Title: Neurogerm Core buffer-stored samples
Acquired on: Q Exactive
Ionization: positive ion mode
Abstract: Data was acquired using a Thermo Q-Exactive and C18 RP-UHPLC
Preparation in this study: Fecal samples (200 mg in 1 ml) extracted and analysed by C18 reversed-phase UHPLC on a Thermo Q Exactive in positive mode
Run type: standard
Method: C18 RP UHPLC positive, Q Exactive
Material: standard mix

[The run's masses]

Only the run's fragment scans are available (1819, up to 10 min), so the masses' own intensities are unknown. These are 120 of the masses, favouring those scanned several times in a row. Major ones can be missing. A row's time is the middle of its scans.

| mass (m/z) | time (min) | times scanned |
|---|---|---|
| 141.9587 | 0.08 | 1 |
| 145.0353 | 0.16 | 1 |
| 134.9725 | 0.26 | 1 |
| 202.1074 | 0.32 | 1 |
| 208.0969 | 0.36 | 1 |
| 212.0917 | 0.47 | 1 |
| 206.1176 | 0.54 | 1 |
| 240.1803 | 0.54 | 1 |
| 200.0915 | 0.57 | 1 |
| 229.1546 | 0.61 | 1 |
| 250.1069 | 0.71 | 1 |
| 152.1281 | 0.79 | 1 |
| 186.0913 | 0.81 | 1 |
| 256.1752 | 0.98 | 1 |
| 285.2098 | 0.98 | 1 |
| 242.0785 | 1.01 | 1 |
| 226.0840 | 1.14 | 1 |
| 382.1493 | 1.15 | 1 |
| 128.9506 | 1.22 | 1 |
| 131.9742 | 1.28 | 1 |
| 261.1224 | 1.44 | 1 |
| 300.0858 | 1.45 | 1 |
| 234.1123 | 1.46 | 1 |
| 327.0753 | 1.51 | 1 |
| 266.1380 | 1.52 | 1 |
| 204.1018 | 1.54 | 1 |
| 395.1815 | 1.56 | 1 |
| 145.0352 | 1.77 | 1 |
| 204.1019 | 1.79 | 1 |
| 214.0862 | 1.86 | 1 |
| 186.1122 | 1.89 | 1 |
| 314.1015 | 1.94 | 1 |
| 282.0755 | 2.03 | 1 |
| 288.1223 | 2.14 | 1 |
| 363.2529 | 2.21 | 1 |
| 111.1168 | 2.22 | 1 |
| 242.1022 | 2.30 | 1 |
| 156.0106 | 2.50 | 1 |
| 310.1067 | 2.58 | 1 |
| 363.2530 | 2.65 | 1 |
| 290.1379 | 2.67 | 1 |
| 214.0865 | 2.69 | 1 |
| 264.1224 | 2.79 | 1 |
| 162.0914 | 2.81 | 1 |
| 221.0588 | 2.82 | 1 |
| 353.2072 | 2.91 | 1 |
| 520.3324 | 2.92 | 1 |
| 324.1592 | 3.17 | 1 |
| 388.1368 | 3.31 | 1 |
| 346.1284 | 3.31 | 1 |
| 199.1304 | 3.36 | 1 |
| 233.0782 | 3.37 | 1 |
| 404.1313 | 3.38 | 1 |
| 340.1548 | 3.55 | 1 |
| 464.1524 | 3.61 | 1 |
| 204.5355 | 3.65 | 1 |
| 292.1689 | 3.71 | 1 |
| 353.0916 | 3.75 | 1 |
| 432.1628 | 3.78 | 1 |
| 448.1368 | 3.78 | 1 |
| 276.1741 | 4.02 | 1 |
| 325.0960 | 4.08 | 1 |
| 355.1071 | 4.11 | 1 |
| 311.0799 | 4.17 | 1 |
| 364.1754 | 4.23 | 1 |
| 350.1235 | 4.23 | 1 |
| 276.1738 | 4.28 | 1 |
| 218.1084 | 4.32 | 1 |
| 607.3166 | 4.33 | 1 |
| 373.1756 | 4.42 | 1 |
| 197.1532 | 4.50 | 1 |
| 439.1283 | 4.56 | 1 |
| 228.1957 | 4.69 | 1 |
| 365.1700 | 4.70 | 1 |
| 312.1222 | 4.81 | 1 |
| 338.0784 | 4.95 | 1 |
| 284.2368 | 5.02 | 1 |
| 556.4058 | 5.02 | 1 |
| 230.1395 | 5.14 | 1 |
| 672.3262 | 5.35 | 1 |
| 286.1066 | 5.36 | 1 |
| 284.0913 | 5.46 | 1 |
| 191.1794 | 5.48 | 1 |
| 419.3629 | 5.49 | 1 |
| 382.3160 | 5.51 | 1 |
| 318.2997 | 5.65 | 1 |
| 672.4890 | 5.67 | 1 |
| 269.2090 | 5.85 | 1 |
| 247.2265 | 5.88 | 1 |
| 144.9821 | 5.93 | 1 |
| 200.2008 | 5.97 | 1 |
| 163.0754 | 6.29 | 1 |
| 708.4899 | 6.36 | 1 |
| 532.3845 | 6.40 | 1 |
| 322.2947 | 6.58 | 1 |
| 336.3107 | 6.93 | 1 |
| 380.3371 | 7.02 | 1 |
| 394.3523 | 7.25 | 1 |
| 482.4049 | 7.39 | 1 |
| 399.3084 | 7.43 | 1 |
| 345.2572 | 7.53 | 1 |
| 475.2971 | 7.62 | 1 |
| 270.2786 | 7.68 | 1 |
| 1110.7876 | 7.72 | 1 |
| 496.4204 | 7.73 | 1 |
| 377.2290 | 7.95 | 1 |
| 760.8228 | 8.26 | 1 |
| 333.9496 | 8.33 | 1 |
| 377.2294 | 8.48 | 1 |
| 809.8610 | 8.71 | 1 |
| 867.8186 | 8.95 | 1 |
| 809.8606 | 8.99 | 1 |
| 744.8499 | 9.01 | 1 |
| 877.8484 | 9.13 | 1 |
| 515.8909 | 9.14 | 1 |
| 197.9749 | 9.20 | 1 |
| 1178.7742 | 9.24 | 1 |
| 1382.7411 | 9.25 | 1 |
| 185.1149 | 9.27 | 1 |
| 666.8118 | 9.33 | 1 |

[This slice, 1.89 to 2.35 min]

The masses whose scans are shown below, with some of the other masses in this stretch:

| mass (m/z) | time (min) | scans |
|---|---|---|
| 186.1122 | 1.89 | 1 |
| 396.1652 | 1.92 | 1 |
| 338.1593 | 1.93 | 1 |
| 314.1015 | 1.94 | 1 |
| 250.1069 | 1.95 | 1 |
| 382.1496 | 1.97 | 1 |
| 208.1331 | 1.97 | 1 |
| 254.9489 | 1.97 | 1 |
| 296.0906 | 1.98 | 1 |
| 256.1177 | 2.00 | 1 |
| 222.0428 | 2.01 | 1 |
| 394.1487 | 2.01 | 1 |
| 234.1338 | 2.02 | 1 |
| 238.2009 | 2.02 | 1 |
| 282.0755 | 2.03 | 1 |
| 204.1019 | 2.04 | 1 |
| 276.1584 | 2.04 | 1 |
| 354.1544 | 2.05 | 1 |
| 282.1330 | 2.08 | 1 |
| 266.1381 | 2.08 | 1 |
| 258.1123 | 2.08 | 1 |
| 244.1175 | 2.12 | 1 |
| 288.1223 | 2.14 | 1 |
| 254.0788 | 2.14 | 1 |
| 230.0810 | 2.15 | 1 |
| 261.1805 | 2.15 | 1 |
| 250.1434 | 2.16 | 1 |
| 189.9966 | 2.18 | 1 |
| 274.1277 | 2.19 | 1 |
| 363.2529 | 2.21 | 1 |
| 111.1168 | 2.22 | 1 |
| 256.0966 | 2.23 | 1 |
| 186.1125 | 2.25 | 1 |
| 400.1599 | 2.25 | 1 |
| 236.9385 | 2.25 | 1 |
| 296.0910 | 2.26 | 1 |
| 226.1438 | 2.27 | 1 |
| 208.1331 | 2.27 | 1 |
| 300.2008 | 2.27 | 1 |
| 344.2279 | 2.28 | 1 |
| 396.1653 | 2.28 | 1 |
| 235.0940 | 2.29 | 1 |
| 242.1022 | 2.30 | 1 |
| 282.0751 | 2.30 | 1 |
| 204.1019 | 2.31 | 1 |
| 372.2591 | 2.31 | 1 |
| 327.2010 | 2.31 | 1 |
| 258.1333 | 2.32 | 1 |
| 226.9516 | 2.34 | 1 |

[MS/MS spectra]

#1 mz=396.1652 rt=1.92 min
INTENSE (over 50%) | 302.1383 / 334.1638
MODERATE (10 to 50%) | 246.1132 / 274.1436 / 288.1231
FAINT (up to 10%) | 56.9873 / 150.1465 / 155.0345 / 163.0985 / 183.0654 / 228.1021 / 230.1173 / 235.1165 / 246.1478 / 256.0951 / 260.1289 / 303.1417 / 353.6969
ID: Ion C19H26NO8+, likely [M+H]+ of C19H25NO8; structure open.
Fragment ions: 334.1638 = C18H24NO5+ (loss of CH2O3); 302.1383 = C17H20NO4+ (loss of C2H6O4); 288.1231 = C16H18NO4+ (loss of C3H8O4); 274.1436 = C16H20NO3+ (loss of C3H6O5); 260.1289 = C15H18NO3+ (loss of C4H8O5); 246.1478 = C15H20NO2+ (loss of C4H6O6); 246.1132 = C14H16NO3+ (loss of C5H10O5); 235.1165 = C10H19O6+ (loss of C9H7NO2); 230.1173 = C14H16NO2+ (loss of C5H10O6); 228.1021 = C14H14NO2+ (loss of C5H12O6); 183.0654 = C9H11O4+; 155.0345 = C7H7O4+

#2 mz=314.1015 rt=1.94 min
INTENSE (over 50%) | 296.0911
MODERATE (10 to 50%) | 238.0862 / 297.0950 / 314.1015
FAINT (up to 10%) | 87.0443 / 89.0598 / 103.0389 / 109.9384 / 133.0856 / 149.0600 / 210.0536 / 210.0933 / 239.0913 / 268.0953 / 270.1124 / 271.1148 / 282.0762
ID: Ion C17H16NO5+, likely [M+H]+ of C17H15NO5; structure open.
Fragment ions: 314.1015 = C17H16NO5+ precursor; 296.0911 = C17H14NO4+ (loss of H2O); 282.0762 = C16H12NO4+ (loss of CH4O); 270.1124 = C16H16NO3+ (loss of CO2); 238.0862 = C15H12NO2+ (loss of C2H4O3); 103.0389 = C4H7O3+

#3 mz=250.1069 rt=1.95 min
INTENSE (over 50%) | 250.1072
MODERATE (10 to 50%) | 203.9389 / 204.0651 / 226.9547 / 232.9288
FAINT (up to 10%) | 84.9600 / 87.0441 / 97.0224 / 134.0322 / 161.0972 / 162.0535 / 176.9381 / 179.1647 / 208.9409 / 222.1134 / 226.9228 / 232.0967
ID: Precursor loses H2O to 232.0967, CO to 222.1134, C2H6O to 204.0651. Low-mass fragments fit 87.0441 C4H7O2+.

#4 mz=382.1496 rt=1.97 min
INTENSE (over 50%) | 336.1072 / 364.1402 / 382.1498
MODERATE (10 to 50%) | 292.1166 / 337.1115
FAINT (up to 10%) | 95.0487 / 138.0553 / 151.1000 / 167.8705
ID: Ion C18H24NO8+, likely [M+H]+ of C18H23NO8; structure open.
Fragment ions: 382.1498 = C18H24NO8+ precursor; 364.1402 = C18H22NO7+ (loss of H2O); 336.1072 = C16H18NO7+ (loss of C2H6O); 292.1166 = C15H18NO5+ (loss of C3H6O3); 138.0553 = C7H8NO2+; 95.0487 = C6H7O+

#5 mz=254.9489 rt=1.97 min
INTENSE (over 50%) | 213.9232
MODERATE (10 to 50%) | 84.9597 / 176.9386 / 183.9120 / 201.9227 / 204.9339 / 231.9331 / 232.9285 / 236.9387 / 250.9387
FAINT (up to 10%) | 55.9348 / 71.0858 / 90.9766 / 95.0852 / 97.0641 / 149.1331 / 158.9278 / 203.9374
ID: Likely inorganic or metal-containing ion.

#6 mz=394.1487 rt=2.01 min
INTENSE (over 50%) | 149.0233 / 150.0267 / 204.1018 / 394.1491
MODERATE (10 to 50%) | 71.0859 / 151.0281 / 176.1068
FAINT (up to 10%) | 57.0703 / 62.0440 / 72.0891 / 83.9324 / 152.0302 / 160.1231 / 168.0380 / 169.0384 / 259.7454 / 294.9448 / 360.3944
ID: Low-mass fragments fit 71.0859 C5H11+, 57.0703 C4H9+.

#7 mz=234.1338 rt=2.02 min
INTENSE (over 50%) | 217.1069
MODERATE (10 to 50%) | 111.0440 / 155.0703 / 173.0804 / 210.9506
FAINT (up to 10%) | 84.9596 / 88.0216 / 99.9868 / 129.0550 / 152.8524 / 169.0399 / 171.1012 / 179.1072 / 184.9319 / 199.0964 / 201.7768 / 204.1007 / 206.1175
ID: The ion is C10H20NO5+.
Fragment ions: 217.1069 = C10H17O5+ (loss of NH3); 199.0964 = C10H15O4+ (loss of H2O + NH3); 173.0804 = C8H13O4+ (loss of C2H7NO); 171.1012 = C9H15O3+ (loss of CH5NO2); 155.0703 = C8H11O3+; 129.0550 = C6H9O3+ (loss of C4H11NO2); 111.0440 = C6H7O2+

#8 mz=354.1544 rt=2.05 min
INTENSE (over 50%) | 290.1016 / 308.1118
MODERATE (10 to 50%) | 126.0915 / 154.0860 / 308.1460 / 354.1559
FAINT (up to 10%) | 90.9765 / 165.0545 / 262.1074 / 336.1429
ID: Ion C17H24NO7+, likely [M+H]+ of C17H23NO7; structure open.
Fragment ions: 354.1559 = C17H24NO7+ precursor; 336.1429 = C17H22NO6+ (loss of H2O); 308.1118 = C15H18NO6+ (loss of C2H6O); 290.1016 = C15H16NO5+; 262.1074 = C14H16NO4+ (loss of C3H8O3); 165.0545 = C9H9O3+ (loss of C8H15NO4); 154.0860 = C8H12NO2+; 126.0915 = C7H12NO+

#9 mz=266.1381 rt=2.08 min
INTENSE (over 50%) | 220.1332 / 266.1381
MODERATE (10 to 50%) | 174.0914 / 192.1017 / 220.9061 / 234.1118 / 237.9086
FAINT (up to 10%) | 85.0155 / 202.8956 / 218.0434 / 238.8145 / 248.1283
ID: The ion is C14H20NO4+.
Fragment ions: 266.1381 = C14H20NO4+ precursor; 248.1283 = C14H18NO3+ (loss of H2O); 234.1118 = C13H16NO3+ (loss of CH4O); 220.1332 = C13H18NO2+ (loss of CH2O2); 192.1017 = C11H14NO2+ (loss of C3H6O2); 174.0914 = C11H12NO+ (loss of C3H8O3)

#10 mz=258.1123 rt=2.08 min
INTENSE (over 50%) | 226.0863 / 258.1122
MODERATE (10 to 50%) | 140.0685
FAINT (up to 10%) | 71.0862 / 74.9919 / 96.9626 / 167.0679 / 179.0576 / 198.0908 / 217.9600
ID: Ion formula probably C15H16NO3+.
Chance of each structure for C15H15NO3 [M+H]+: 0.08 methyl 4-(3-methoxyphenoxy)benzenecarboximidate, COC(=N)c1ccc(Oc2cccc(OC)c2)cc1; 0.04 COC(=O)C1=C(O)C(=Cc2ccc(C)cc2)N=C1C; 0.03 methyl 9-oxo-6,7,8,10-tetrahydro-5H-acridine-1-carboxylate, COC(=O)c1cccc2[nH]c3c(c(=O)c12)CCCC3; 0.85 something else
Fragment ions: 258.1122 = C15H16NO3+ precursor; 226.0863 = C14H12NO2+ (loss of CH4O); 198.0908 = C13H12NO+ (loss of C2H4O2); 71.0862 = C5H11+ (loss of C10H5NO3)

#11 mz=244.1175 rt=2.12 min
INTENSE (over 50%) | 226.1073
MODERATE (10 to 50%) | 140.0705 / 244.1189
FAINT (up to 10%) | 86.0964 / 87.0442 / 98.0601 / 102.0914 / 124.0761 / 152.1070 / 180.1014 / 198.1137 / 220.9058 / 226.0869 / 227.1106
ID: Ion C11H18NO5+, likely [M+H]+ of C11H17NO5; structure open.
Fragment ions: 244.1189 = C11H18NO5+ precursor; 226.1073 = C11H16NO4+ (loss of H2O); 140.0705 = C7H10NO2+ (loss of C4H8O3); 98.0601 = C5H8NO+ (loss of C6H10O4); 87.0442 = C4H7O2+ (loss of C7H11NO3)

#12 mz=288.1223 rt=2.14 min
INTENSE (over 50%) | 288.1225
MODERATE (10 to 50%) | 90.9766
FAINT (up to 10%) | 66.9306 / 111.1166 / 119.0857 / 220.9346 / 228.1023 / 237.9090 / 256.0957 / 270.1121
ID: Ion formula probably C14H19NNaO4+. This ion alone may not settle the call.

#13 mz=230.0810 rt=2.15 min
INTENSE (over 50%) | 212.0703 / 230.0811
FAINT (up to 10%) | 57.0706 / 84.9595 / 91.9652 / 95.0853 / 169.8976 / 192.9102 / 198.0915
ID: Ion C13H12NO3+, likely [M+H]+ of C13H11NO3; structure open.
Fragment ions: 230.0811 = C13H12NO3+ precursor; 212.0703 = C13H10NO2+ (loss of H2O)

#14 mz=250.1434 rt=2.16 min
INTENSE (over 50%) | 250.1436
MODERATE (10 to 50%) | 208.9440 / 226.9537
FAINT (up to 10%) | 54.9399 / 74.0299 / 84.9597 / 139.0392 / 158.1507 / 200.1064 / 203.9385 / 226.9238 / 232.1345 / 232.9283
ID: Ion formula probably C14H20NO3+. This scan alone may not settle the call.

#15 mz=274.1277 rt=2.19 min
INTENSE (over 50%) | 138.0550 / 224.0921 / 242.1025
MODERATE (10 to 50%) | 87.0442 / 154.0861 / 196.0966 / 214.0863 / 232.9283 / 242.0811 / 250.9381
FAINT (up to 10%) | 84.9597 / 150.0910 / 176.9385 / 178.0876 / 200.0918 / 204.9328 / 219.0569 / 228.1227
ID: Ion C12H20NO6+, likely [M+H]+ of C12H19NO6; structure open.
Fragment ions: 242.1025 = C11H16NO5+ (loss of CH4O); 228.1227 = C11H18NO4+ (loss of CH2O2); 224.0921 = C11H14NO4+; 200.0918 = C9H14NO4+ (loss of C3H6O2); 196.0966 = C10H14NO3+ (loss of C2H6O3); 178.0876 = C10H12NO2+; 154.0861 = C8H12NO2+ (loss of C4H8O4); 150.0910 = C9H12NO+ (loss of C3H8O5); 138.0550 = C7H8NO2+ (loss of C5H12O4); 87.0442 = C4H7O2+ (loss of C8H13NO4)

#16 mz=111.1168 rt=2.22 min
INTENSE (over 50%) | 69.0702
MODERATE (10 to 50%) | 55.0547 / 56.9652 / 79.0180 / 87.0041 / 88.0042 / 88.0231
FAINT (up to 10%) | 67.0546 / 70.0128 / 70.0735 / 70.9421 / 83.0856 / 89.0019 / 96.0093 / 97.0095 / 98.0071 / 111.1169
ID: Ion formula probably C8H15+.
Fragment ions: 111.1169 = C8H15+ precursor; 69.0702 = C5H9+ (loss of C3H6); 55.0547 = C4H7+ (loss of C4H8)

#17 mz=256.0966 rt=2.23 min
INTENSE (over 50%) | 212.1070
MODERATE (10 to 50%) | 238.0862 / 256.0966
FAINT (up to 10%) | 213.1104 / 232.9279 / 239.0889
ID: Ion C15H14NO3+, likely [M+H]+ of C15H13NO3; structure open.
Fragment ions: 256.0966 = C15H14NO3+ precursor; 238.0862 = C15H12NO2+ (loss of H2O); 212.1070 = C14H14NO+ (loss of CO2)

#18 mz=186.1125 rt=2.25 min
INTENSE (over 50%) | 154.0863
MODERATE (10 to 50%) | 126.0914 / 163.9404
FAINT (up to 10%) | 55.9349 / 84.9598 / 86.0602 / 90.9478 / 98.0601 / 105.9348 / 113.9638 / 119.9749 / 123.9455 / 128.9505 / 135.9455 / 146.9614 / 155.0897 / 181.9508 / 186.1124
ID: Ion C9H16NO3+, likely [M+H]+ of C9H15NO3; structure open.
Chance of each structure for C9H15NO3 [M+H]+: 0.24 methyl 4-(2-oxopyrrolidin-1-yl)butanoate, COC(=O)CCCN1CCCC1=O; 0.76 something else
Fragment ions: 186.1124 = C9H16NO3+ precursor; 154.0863 = C8H12NO2+ (loss of CH4O); 126.0914 = C7H12NO+ (loss of C2H4O2); 98.0601 = C5H8NO+ (loss of C4H8O2)

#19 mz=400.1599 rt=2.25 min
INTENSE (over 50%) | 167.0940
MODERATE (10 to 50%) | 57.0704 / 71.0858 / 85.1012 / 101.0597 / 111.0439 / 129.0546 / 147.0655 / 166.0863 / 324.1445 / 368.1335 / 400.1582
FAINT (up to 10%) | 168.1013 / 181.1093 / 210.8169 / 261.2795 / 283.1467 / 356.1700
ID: Ion formula probably C18H26NO9+.
Fragment ions: 400.1582 = C18H26NO9+ precursor; 368.1335 = C17H22NO8+ (loss of CH4O); 356.1700 = C17H26NO7+ (loss of CO2); 324.1445 = C16H22NO6+ (loss of C2H4O3); 168.1013 = C9H14NO2+; 167.0940 = C9H13NO2+•; 166.0863 = C9H12NO2+; 147.0655 = C6H11O4+; 129.0546 = C6H9O3+; 111.0439 = C6H7O2+; 101.0597 = C5H9O2+; 85.1012 = C6H13+; 71.0858 = C5H11+; 57.0704 = C4H9+

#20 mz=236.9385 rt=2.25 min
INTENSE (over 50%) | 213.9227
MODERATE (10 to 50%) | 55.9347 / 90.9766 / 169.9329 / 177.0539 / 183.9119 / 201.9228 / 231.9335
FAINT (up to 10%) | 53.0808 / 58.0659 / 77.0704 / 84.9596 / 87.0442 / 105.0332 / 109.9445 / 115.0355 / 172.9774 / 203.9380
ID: Likely inorganic or metal-containing ion.

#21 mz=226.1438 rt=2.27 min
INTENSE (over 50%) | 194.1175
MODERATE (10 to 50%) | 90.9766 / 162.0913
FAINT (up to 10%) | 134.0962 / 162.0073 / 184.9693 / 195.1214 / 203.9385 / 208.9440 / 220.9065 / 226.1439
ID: Ion C12H20NO3+, likely [M+H]+ of C12H19NO3; structure open.
Fragment ions: 226.1439 = C12H20NO3+ precursor; 194.1175 = C11H16NO2+ (loss of CH4O); 162.0913 = C10H12NO+

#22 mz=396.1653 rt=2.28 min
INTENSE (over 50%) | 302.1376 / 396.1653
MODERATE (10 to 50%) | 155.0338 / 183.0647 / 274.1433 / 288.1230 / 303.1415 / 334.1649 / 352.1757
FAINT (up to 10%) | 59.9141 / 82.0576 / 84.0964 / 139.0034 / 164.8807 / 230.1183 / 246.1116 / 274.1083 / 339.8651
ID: Ion C19H26NO8+, likely [M+H]+ of C19H25NO8; structure open.
Fragment ions: 396.1653 = C19H26NO8+ precursor; 352.1757 = C18H26NO6+ (loss of CO2); 334.1649 = C18H24NO5+ (loss of CH2O3); 302.1376 = C17H20NO4+ (loss of C2H6O4); 288.1230 = C16H18NO4+ (loss of C3H8O4); 274.1433 = C16H20NO3+ (loss of C3H6O5); 274.1083 = C15H16NO4+ (loss of C4H10O4); 246.1116 = C14H16NO3+ (loss of C5H10O5); 230.1183 = C14H16NO2+ (loss of C5H10O6); 183.0647 = C9H11O4+; 155.0338 = C7H7O4+

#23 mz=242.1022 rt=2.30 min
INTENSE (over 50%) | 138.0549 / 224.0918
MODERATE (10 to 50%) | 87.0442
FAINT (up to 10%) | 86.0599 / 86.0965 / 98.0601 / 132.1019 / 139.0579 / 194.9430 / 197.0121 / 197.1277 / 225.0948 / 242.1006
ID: Ion C11H16NO5+, likely [M+H]+ of C11H15NO5; structure open.
Fragment ions: 242.1006 = C11H16NO5+ precursor; 224.0918 = C11H14NO4+ (loss of H2O); 138.0549 = C7H8NO2+ (loss of C4H8O3); 87.0442 = C4H7O2+ (loss of C7H9NO3); 86.0965 = C5H12N+ (loss of C6H4O5)

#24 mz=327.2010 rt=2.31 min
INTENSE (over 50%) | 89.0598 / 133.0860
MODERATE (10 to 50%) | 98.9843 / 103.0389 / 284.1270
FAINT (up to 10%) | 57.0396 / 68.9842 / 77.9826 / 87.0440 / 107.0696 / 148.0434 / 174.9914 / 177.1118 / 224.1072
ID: C14H30O8, seen as [M+H]+; assigned to heptaethylene glycol, OCCOCCOCCOCCOCCOCCOCCO. Class: Organooxygen compounds.
Chance of each structure for C14H30O8 [M+H]+: 0.93 heptaethylene glycol, OCCOCCOCCOCCOCCOCCOCCO; 0.07 something else
Fragment ions: 177.1118 = C8H17O4+ (loss of C6H14O4); 133.0860 = C6H13O3+ (loss of C8H18O5); 103.0389 = C4H7O3+; 89.0598 = C4H9O2+

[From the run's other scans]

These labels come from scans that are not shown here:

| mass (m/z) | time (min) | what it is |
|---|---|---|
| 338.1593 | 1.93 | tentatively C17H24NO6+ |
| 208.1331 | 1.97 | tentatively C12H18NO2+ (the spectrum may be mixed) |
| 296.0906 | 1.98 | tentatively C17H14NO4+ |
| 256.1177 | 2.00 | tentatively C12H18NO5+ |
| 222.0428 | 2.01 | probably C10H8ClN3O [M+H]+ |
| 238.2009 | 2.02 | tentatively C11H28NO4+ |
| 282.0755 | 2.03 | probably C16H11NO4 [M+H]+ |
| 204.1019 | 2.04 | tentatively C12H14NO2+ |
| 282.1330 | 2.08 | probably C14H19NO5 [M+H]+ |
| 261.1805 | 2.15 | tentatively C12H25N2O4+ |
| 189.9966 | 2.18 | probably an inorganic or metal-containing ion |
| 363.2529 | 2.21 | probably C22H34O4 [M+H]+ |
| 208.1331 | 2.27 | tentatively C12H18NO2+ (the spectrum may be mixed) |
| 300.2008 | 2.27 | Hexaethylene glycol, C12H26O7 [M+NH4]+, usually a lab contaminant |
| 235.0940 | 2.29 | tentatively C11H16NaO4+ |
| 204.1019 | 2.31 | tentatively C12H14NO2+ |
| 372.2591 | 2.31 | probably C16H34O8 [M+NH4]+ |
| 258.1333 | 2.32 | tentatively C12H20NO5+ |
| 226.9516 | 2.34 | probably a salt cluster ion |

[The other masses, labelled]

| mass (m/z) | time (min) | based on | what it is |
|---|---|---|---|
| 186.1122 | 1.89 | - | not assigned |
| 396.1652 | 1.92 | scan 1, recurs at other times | probably C19H25NO8 [M+H]+ (perhaps background, or a peak's tail) |
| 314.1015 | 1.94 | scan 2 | probably C17H15NO5 [M+H]+ |
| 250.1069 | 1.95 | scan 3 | not assigned |
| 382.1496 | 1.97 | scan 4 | probably C18H23NO8 [M+H]+ |
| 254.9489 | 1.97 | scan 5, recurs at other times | probably an inorganic or metal-containing ion (perhaps background, or a peak's tail) |
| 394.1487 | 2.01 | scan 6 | not assigned |
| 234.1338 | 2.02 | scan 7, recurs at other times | C10H20NO5+ (perhaps background, or a peak's tail) |
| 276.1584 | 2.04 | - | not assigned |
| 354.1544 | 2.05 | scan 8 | probably C17H23NO7 [M+H]+ |
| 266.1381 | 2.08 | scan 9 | C14H20NO4+ |
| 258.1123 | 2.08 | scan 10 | tentatively C15H16NO3+ |
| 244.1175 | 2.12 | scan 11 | probably C11H17NO5 [M+H]+ |
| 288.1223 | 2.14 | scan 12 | tentatively C14H19NNaO4+ |
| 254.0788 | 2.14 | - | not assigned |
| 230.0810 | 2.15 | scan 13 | probably C13H11NO3 [M+H]+ |
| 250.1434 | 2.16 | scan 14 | tentatively C14H20NO3+ |
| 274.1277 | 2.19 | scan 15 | probably C12H19NO6 [M+H]+ |
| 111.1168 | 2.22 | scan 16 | tentatively C8H15+ |
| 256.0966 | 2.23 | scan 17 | probably C15H13NO3 [M+H]+ |
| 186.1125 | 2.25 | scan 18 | probably C9H15NO3 [M+H]+ |
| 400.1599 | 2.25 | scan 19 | tentatively C18H26NO9+ |
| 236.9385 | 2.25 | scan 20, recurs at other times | probably an inorganic or metal-containing ion (perhaps background, or a peak's tail) |
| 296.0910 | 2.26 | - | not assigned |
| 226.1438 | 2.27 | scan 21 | probably C12H19NO3 [M+H]+ |
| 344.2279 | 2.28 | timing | probably [M+NH4]+ of the molecule that gives 327.2010 (heptaethylene glycol), usually a lab contaminant |
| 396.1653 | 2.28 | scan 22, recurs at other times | probably C19H25NO8 [M+H]+ (perhaps background, or a peak's tail) |
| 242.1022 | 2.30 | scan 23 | probably C11H15NO5 [M+H]+ |
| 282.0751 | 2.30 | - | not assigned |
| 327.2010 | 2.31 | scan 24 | heptaethylene glycol, C14H30O8 [M+H]+, usually a lab contaminant |

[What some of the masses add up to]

- At 2.31 min, 2 masses probably come from one molecule, heptaethylene glycol (C14H30O8), usually a lab contaminant: 327.2010 [M+H]+ and 344.2279 [M+NH4]+.